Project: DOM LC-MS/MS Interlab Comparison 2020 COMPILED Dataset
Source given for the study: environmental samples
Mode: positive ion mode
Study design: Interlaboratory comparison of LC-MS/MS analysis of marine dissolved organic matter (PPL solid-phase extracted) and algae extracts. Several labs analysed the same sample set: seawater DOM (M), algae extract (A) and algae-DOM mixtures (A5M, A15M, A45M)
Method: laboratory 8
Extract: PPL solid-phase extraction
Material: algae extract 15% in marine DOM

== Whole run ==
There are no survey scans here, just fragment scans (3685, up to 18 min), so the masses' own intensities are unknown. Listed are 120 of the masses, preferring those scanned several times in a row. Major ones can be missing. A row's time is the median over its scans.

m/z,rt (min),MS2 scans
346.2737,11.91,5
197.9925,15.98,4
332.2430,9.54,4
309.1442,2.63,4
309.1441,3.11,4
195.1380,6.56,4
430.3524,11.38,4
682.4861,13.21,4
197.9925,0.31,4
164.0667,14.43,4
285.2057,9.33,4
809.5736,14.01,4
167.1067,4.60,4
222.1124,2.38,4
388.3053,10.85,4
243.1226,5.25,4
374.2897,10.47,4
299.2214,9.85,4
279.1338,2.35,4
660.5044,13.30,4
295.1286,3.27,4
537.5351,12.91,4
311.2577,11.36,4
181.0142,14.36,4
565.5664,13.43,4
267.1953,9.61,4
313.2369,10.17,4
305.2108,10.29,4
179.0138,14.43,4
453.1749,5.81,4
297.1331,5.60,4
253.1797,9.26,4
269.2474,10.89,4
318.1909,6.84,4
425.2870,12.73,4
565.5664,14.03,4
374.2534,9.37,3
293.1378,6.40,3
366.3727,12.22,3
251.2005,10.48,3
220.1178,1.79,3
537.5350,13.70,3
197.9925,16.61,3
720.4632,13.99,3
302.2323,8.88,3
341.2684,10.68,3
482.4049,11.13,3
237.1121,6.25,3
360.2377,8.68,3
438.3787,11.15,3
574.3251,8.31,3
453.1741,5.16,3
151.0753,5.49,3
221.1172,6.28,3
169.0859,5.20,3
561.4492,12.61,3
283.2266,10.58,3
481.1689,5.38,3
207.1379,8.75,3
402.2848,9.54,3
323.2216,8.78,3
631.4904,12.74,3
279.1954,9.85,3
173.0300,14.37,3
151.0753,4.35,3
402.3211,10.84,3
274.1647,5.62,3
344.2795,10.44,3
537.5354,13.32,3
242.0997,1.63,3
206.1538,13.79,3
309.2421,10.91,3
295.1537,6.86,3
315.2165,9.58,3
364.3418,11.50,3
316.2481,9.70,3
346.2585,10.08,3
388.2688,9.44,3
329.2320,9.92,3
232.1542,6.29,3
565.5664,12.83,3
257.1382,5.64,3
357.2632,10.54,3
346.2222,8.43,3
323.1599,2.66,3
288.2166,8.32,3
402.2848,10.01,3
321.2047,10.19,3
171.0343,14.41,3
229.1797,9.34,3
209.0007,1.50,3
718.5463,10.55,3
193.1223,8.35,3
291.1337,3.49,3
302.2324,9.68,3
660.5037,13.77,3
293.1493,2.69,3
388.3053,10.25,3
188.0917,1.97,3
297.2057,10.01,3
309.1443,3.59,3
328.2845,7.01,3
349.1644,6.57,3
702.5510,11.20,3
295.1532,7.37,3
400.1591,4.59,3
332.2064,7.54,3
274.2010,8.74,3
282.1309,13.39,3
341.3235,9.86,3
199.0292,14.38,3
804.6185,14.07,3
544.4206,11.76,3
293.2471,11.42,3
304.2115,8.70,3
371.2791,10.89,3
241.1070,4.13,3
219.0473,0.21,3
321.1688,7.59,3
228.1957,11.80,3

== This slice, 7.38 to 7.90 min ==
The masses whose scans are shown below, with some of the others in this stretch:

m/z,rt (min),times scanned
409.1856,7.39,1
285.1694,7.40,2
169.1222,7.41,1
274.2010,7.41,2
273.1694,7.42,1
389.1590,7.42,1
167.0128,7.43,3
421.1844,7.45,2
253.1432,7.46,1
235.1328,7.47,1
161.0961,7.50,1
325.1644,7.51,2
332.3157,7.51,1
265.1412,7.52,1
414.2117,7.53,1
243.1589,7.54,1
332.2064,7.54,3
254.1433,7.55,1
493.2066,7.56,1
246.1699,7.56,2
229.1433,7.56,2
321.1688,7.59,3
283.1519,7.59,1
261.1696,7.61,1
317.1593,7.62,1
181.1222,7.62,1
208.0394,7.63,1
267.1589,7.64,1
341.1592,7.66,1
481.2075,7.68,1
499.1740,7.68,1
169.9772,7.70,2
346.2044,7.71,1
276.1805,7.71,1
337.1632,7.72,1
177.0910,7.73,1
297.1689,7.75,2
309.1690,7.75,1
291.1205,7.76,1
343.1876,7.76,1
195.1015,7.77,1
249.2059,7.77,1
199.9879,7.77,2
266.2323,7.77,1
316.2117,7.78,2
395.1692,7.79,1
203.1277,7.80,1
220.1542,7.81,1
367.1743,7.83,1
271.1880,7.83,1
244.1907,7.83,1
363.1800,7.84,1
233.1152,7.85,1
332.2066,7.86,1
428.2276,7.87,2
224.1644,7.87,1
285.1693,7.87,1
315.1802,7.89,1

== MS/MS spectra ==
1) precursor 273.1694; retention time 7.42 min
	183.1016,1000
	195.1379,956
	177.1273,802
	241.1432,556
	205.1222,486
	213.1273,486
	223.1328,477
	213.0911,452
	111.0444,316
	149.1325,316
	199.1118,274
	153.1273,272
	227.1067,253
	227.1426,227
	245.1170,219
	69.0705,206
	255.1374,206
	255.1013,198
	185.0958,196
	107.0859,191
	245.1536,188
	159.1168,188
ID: Likely formula C14H24O5 ([M+H]+, ion C14H25O5+). Confidence 0.84.
Peaks: 69.0705 = C5H9+ | 107.0859 = C8H11+ | 111.0444 = C6H7O2+ | 149.1325 = C11H17+ | 153.1273 = C10H17O+ | 159.1168 = C12H15+ | 177.1273 = C12H17O+ | 183.1016 = C10H15O3+ (loss of C4H10O2) | 185.0958 = C13H13O+ | 195.1379 = C12H19O2+ (loss of C2H6O3) | 205.1222 = C13H17O2+ | 223.1328 = C13H19O3+ | 241.1432 = C13H21O4+ (loss of CH4O)

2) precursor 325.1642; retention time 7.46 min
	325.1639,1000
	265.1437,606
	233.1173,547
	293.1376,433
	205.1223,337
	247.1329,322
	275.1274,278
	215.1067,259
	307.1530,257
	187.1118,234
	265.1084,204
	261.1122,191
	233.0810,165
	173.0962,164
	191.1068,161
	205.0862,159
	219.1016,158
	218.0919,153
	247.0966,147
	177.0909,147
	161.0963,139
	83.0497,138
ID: Likely formula C17H24O6 ([M+H]+, ion C17H25O6+). Confidence 0.84.
Peaks: 83.0497 = C5H7O+ | 161.0963 = C11H13O+ | 173.0962 = C12H13O+ | 177.0909 = C11H13O2+ | 187.1118 = C13H15O+ | 191.1068 = C12H15O2+ | 205.0862 = C12H13O3+ | 205.1223 = C13H17O2+ | 215.1067 = C14H15O2+ | 219.1016 = C13H15O3+ | 233.1173 = C14H17O3+ (loss of C3H8O3) | 247.0966 = C14H15O4+ | 247.1329 = C15H19O3+ (loss of C2H6O3) | 261.1122 = C15H17O4+ | 265.1084 = C14H17O5+ (loss of C3H8O) | 265.1437 = C15H21O4+ (loss of C2H4O2) | 275.1274 = C16H19O4+ | 325.1639 = C17H25O6+ (precursor)

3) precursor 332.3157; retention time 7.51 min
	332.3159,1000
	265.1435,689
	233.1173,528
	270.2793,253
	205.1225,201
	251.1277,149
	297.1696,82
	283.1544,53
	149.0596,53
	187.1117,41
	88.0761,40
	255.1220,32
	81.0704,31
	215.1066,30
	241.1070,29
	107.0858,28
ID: Composition C19H42NO3+; not identified further. This scan alone may not settle the call. Much of the strong signal is not assigned to this ion.

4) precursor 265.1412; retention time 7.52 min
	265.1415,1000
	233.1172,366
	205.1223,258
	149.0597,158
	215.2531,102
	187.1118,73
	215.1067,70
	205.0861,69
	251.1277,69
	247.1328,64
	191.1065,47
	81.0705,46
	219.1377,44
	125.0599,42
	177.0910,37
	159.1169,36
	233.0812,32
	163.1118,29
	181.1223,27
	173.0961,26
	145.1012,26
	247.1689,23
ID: By mass alone: 125.0599 C7H9O2+, 81.0705 C6H9+.

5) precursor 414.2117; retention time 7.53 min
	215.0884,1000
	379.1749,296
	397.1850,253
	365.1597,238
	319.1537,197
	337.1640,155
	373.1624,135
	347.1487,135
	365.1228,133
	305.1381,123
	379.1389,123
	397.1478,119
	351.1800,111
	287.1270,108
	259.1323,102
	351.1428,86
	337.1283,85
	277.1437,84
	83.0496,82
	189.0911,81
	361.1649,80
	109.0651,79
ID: Tentative composition C20H32NO8+.

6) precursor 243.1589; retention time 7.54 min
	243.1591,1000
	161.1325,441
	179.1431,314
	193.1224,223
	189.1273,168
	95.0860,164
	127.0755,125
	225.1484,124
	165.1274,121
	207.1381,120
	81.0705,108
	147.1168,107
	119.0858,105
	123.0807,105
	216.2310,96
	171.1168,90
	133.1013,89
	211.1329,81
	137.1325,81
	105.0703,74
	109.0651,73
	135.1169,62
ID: Likely formula C13H22O4 ([M+H]+, ion C13H23O4+). Confidence 0.93.
Peaks: 81.0705 = C6H9+ | 95.0860 = C7H11+ | 105.0703 = C8H9+ | 109.0651 = C7H9O+ | 119.0858 = C9H11+ | 123.0807 = C8H11O+ | 127.0755 = C7H11O2+ | 133.1013 = C10H13+ | 135.1169 = C10H15+ | 137.1325 = C10H17+ | 147.1168 = C11H15+ | 161.1325 = C12H17+ | 165.1274 = C11H17O+ (loss of C2H6O3) | 171.1168 = C13H15+ | 179.1431 = C12H19O+ (loss of CH2O2 + H2O) | 189.1273 = C13H17O+ (loss of 3 H2O) | 193.1224 = C12H17O2+ | 207.1381 = C13H19O2+ (loss of 2 H2O) | 211.1329 = C12H19O3+ (loss of CH4O) | 225.1484 = C13H21O3+ (loss of H2O) | 243.1591 = C13H23O4+ (precursor)

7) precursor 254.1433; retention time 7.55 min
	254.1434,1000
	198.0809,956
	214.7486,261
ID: [M+H]+ of C11H19N5S, probably Irgarol, CSc1nc(NC2CC2)nc(NC(C)(C)C)n1. Confidence 0.83. Likely class: Triazines. This scan alone may not settle the call.
Peaks: 198.0809 = C7H12N5S+ from *Nc1nc(NC2CC2)nc(SC)n1 | 254.1434 = C11H20N5S+ (precursor)
Possible structures for C11H19N5S [M+H]+ (probability): Irgarol, CSc1nc(NC2CC2)nc(NC(C)(C)C)n1 83% | other 17%

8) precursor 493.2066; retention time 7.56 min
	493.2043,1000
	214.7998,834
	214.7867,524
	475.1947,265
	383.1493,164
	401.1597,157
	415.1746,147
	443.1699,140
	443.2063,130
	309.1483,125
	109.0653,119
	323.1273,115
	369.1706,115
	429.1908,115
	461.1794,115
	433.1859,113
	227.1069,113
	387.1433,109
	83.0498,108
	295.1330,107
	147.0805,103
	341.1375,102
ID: Losses from the precursor: C2H4O2 to 433.1859, CH2O2 + H2O to 429.1908. By mass alone: 109.0653 C7H9O+, 83.0498 C5H7O+.

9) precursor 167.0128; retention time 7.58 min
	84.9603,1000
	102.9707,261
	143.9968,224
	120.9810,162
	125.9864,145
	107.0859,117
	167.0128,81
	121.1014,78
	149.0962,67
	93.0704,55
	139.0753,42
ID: Likely inorganic or metal-containing ion. Confidence 0.80.

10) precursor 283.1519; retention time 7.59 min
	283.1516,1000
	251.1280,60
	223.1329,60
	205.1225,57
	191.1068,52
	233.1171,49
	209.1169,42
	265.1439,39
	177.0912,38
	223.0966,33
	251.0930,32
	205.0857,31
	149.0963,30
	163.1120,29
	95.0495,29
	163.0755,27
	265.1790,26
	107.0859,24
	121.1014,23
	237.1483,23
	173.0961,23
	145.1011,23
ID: Composition C13H24NaO5+; not identified further. This ion alone may not settle the call. Confidence 0.92.
Peaks: 95.0495 = C6H7O+ | 107.0859 = C8H11+ | 121.1014 = C9H13+ | 145.1011 = C11H13+ | 149.0963 = C10H13O+ | 163.0755 = C10H11O2+ | 163.1120 = C11H15O+ | 173.0961 = C12H13O+ | 177.0912 = C11H13O2+ | 191.1068 = C12H15O2+ | 205.1225 = C13H17O2+ | 209.1169 = C12H17O3+ | 223.1329 = C13H19O3+ | 283.1516 = C13H24NaO5+ (precursor)

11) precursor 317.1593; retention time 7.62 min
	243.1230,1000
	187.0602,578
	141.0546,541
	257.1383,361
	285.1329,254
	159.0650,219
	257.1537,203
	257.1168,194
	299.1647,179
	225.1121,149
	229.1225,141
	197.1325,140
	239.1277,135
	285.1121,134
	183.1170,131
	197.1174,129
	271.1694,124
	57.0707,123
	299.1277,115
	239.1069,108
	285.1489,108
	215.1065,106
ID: Likely formula C15H24O7 ([M+H]+, ion C15H25O7+). Confidence 0.74.
Peaks: 57.0707 = C4H9+ | 141.0546 = C7H9O3+ | 159.0650 = C7H11O4+ | 183.1170 = C14H15+ | 187.0602 = C8H11O5+ | 197.1174 = C11H17O3+ | 215.1065 = C14H15O2+ | 225.1121 = C12H17O4+ (loss of C3H8O3) | 239.1277 = C13H19O4+ (loss of C2H6O3) | 243.1230 = C12H19O5+ (loss of C3H6O2) | 257.1383 = C13H21O5+ (loss of C2H4O2) | 285.1329 = C14H21O6+ (loss of CH4O)

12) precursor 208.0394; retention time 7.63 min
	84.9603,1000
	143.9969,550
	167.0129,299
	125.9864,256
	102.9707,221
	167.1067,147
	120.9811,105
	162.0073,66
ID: Likely inorganic or metal-containing ion. This scan alone may not settle the call. Confidence 0.78.

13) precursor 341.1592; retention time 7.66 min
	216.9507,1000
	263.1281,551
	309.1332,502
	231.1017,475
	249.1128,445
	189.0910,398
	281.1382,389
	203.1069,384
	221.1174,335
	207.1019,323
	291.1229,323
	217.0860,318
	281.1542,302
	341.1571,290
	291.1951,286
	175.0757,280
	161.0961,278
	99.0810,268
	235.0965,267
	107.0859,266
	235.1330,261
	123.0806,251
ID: Likely formula C17H24O7 ([M+H]+, ion C17H25O7+). Confidence 0.83.
Peaks: 99.0810 = C6H11O+ | 107.0859 = C8H11+ | 123.0806 = C8H11O+ | 161.0961 = C11H13O+ | 175.0757 = C11H11O2+ | 189.0910 = C12H13O2+ | 203.1069 = C13H15O2+ | 207.1019 = C12H15O3+ | 221.1174 = C13H17O3+ | 231.1017 = C14H15O3+ | 235.0965 = C13H15O4+ | 235.1330 = C14H19O3+ | 249.1128 = C14H17O4+ (loss of C3H8O3) | 263.1281 = C15H19O4+ (loss of C2H6O3) | 281.1382 = C15H21O5+ (loss of C2H4O2) | 291.1229 = C16H19O5+ | 309.1332 = C16H21O6+ (loss of CH4O) | 341.1571 = C17H25O7+ (precursor)

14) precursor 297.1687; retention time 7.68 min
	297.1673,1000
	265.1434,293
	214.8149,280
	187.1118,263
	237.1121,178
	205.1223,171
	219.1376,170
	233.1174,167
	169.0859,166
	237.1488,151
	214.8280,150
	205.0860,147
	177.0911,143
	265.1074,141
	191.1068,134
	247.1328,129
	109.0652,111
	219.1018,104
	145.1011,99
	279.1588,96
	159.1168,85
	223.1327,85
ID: Losses from the precursor: H2O to 279.1588, CH4O to 265.1434, C2H4O2 to 237.1488. By mass alone: 159.1168 C12H15+, 145.1011 C11H13+, 109.0652 C7H9O+.

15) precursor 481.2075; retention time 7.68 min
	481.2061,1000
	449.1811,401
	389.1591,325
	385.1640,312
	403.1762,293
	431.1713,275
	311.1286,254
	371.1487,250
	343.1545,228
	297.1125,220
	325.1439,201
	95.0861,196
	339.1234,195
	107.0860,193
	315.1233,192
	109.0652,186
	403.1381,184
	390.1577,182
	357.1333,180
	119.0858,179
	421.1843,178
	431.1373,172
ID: Tentative composition C24H33O10+. This ion alone may not settle the call. Confidence 0.73.
Peaks: 95.0861 = C7H11+ | 107.0860 = C8H11+ | 109.0652 = C7H9O+ | 119.0858 = C9H11+ | 315.1233 = C18H19O5+ | 343.1545 = C20H23O5+ | 371.1487 = C21H23O6+ | 389.1591 = C21H25O7+ (loss of C3H8O3) | 403.1762 = C22H27O7+ (loss of C2H6O3) | 431.1713 = C23H27O8+ | 449.1811 = C23H29O9+ (loss of CH4O) | 481.2061 = C24H33O10+ (precursor)

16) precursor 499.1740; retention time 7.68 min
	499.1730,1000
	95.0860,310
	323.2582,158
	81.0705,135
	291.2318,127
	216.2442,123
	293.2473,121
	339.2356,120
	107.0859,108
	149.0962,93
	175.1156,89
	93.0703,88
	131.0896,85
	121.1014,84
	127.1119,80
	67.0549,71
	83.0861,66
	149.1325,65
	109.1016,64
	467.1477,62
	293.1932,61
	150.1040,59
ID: By mass alone: 149.1325 C11H17+, 149.0962 C10H13O+, 127.1119 C8H15O+, 121.1014 C9H13+, 109.1016 C8H13+, 107.0859 C8H11+, 95.0860 C7H11+, 93.0703 C7H9+, 83.0861 C6H11+, 81.0705 C6H9+.

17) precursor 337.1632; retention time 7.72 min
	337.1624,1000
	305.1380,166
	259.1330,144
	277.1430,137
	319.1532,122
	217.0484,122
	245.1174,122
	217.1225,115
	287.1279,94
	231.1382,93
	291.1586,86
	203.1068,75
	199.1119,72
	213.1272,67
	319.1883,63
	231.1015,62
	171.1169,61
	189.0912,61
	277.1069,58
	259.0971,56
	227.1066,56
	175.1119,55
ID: Losses from the precursor: H2O to 319.1532, CH4O to 305.1380, CH2O2 to 291.1586, C2H4O2 to 277.1430. By mass alone: 171.1169 C13H15+. Tentative formulas, best first: C17H22N4NaO2+ 0.14.

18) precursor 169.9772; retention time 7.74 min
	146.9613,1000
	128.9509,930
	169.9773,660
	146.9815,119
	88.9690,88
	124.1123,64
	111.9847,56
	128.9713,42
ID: Likely inorganic or metal-containing ion. Confidence 0.80.

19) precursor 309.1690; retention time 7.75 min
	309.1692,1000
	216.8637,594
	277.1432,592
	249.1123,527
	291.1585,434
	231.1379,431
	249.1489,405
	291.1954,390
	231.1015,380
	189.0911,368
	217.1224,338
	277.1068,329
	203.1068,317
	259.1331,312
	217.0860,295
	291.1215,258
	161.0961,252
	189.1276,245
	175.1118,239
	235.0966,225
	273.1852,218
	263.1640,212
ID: Tentative composition C17H25O5+. Confidence 0.75.
Peaks: 161.0961 = C11H13O+ | 175.1118 = C12H15O+ | 189.0911 = C12H13O2+ | 189.1276 = C13H17O+ | 203.1068 = C13H15O2+ | 217.1224 = C14H17O2+ (loss of C3H8O3) | 231.1015 = C14H15O3+ | 231.1379 = C15H19O2+ (loss of C2H6O3) | 235.0966 = C13H15O4+ (loss of C4H10O) | 249.1123 = C14H17O4+ (loss of C3H8O) | 249.1489 = C15H21O3+ (loss of C2H4O2) | 259.1331 = C16H19O3+ | 263.1640 = C16H23O3+ (loss of CH2O2) | 277.1432 = C16H21O4+ (loss of CH4O) | 309.1692 = C17H25O5+ (precursor)

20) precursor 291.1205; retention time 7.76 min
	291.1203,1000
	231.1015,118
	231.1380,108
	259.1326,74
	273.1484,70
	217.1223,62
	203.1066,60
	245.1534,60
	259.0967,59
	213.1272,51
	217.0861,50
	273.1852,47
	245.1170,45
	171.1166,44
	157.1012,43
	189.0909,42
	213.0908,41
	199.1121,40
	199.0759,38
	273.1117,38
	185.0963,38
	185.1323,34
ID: Losses from the precursor: H2O to 273.1117.

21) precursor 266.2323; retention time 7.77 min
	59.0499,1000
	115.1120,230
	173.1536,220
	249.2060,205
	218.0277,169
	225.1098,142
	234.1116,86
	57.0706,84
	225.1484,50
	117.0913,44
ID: Tentatively Tri(propylene glycol) butyl ether, CCCCOCC(C)OCC(C)OCC(C)O or a related isomer (C13H28O4, [M+NH4]+). Confidence 0.54.
Peaks: 57.0706 = C4H9+ | 59.0499 = C3H7O+ | 115.1120 = C7H15O+ | 117.0913 = C6H13O2+ | 173.1536 = C10H21O2+ | 249.2060 = C13H29O4+ (loss of NH3)
Possible structures for C13H28O4 [M+NH4]+ (probability): Tri(propylene glycol) butyl ether, CCCCOCC(C)OCC(C)OCC(C)O 36% | 3-[3-(3-butoxypropoxy)propoxy]propan-1-ol, CCCCOCCCOCCCOCCCO 14% | other 50%

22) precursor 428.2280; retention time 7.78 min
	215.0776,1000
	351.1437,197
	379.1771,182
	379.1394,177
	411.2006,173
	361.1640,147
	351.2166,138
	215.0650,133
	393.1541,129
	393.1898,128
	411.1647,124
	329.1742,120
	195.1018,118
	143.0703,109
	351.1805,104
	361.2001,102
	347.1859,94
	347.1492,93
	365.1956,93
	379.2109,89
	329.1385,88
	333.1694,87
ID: Tentative composition C21H34NO8+.

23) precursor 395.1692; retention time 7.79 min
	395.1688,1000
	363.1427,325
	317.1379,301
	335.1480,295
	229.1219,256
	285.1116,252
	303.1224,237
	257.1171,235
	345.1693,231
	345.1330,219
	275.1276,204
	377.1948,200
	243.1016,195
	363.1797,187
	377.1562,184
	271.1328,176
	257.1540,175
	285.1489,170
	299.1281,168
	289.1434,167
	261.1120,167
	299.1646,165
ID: Likely formula C20H26O8 ([M+H]+, ion C20H27O8+). Confidence 0.89.
Peaks: 229.1219 = C15H17O2+ | 243.1016 = C15H15O3+ | 257.1171 = C16H17O3+ | 257.1540 = C17H21O2+ | 261.1120 = C15H17O4+ | 271.1328 = C17H19O3+ | 275.1276 = C16H19O4+ | 285.1489 = C18H21O3+ | 289.1434 = C17H21O4+ | 299.1281 = C18H19O4+ | 299.1646 = C19H23O3+ (loss of CH4O5) | 303.1224 = C17H19O5+ (loss of C3H8O3) | 345.1330 = C19H21O6+ | 395.1688 = C20H27O8+ (precursor)

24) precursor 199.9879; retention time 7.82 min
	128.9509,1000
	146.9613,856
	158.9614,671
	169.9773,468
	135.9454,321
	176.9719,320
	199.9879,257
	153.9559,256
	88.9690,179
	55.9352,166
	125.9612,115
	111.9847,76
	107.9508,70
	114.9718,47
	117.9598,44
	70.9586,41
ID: Likely inorganic or metal-containing ion. Confidence 0.80.

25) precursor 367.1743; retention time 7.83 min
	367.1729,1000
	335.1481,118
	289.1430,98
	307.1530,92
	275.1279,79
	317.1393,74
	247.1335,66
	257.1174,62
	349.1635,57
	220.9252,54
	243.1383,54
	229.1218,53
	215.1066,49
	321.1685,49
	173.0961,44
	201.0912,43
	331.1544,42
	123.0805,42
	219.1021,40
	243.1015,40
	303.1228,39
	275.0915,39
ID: Losses from the precursor: H2O to 349.1635, CH4O to 335.1481, CH2O2 to 321.1685, C2H4O2 to 307.1530. By mass alone: 123.0805 C8H11O+.

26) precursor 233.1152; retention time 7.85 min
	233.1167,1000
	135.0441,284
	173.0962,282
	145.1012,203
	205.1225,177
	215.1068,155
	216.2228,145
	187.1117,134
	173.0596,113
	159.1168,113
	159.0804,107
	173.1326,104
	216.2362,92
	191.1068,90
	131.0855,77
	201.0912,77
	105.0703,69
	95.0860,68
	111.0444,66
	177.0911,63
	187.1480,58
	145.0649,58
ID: Tentative composition C12H18NaO3+. The call may need more than this one scan. Confidence 0.82.
Peaks: 95.0860 = C7H11+ | 105.0703 = C8H9+ | 111.0444 = C6H7O2+ | 131.0855 = C10H11+ | 135.0441 = C8H7O2+ | 145.0649 = C10H9O+ | 145.1012 = C11H13+ | 159.0804 = C11H11O+ | 159.1168 = C12H15+ | 173.0962 = C12H13O+ | 177.0911 = C11H13O2+ | 191.1068 = C12H15O2+ | 233.1167 = C12H18NaO3+ (precursor)

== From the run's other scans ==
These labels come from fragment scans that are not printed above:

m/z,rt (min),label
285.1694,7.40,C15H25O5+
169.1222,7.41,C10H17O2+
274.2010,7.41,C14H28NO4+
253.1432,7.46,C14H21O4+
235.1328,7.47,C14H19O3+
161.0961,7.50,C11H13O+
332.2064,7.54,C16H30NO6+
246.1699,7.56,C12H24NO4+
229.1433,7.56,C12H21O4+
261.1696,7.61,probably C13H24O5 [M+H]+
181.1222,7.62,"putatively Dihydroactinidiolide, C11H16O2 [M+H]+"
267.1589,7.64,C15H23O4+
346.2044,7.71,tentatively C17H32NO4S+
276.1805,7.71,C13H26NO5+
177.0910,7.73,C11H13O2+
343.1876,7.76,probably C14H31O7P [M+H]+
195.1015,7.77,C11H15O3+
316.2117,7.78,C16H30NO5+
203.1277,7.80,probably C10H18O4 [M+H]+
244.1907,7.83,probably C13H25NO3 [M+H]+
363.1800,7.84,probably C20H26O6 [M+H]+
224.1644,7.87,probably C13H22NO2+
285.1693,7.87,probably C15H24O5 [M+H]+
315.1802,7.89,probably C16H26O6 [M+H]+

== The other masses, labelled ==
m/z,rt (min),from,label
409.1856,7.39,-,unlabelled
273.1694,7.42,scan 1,probably C14H24O5 [M+H]+
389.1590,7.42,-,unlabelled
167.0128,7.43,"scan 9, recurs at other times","probably an inorganic or metal-containing ion (perhaps background, or a peak's tail)"
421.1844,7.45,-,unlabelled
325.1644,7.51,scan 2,probably C17H24O6 [M+H]+
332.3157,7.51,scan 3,probably C19H42NO3+ (the spectrum may be mixed)
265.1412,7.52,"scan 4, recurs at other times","unlabelled (perhaps background, or a peak's tail)"
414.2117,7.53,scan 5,tentatively C20H32NO8+
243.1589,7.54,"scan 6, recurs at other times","probably C13H22O4 [M+H]+ (perhaps background, or a peak's tail)"
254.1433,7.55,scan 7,"likely Irgarol, C11H19N5S [M+H]+"
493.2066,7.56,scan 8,unlabelled
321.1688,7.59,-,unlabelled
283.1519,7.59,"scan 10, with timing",probably [M+Na]+ of the molecule that gives 261.1696 (C13H24O5)
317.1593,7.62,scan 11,probably C15H24O7 [M+H]+
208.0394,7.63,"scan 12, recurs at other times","probably an inorganic or metal-containing ion (perhaps background, or a peak's tail)"
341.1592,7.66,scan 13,probably C17H24O7 [M+H]+
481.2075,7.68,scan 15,tentatively C24H33O10+
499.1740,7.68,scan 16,unlabelled
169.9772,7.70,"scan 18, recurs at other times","probably an inorganic or metal-containing ion (perhaps background, or a peak's tail)"
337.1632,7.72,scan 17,unlabelled
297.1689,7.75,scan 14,unlabelled
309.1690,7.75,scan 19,tentatively C17H25O5+
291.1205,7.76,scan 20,unlabelled
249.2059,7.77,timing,"probably [M+H]+ of the molecule that gives 266.2323 (tentatively Tri(propylene glycol) butyl ether or an isomer), usually a lab contaminant"
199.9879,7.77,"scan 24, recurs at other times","probably an inorganic or metal-containing ion (perhaps background, or a peak's tail)"
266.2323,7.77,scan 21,"tentatively Tri(propylene glycol) butyl ether or an isomer, C13H28O4 [M+NH4]+, usually a lab contaminant"
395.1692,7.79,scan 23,probably C20H26O8 [M+H]+
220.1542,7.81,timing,probably [M+NH4]+ of the molecule that gives 203.1277 (C10H18O4)
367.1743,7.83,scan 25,unlabelled
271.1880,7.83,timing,"probably [M+Na]+ of the molecule that gives 266.2323 (tentatively Tri(propylene glycol) butyl ether or an isomer), usually a lab contaminant"
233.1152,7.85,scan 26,tentatively C12H18NaO3+
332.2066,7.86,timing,probably [M+NH4]+ of the molecule that gives 315.1802 (C16H26O6)
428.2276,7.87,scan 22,tentatively C21H34NO8+

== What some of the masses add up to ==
- At 7.61 min, 2 masses probably come from one molecule, C13H24O5: 261.1696 [M+H]+ and 283.1519 [M+Na]+.
- At 7.77 min, 3 masses probably come from one molecule, tentatively Tri(propylene glycol) butyl ether or an isomer (C13H28O4), usually a lab contaminant: 266.2323 [M+NH4]+, 249.2059 [M+H]+ and 271.1880 [M+Na]+.
- At 7.80 min, 2 masses probably come from one molecule, C10H18O4: 203.1277 [M+H]+ and 220.1542 [M+NH4]+.
- At 7.89 min, 2 masses probably come from one molecule, C16H26O6: 315.1802 [M+H]+ and 332.2066 [M+NH4]+.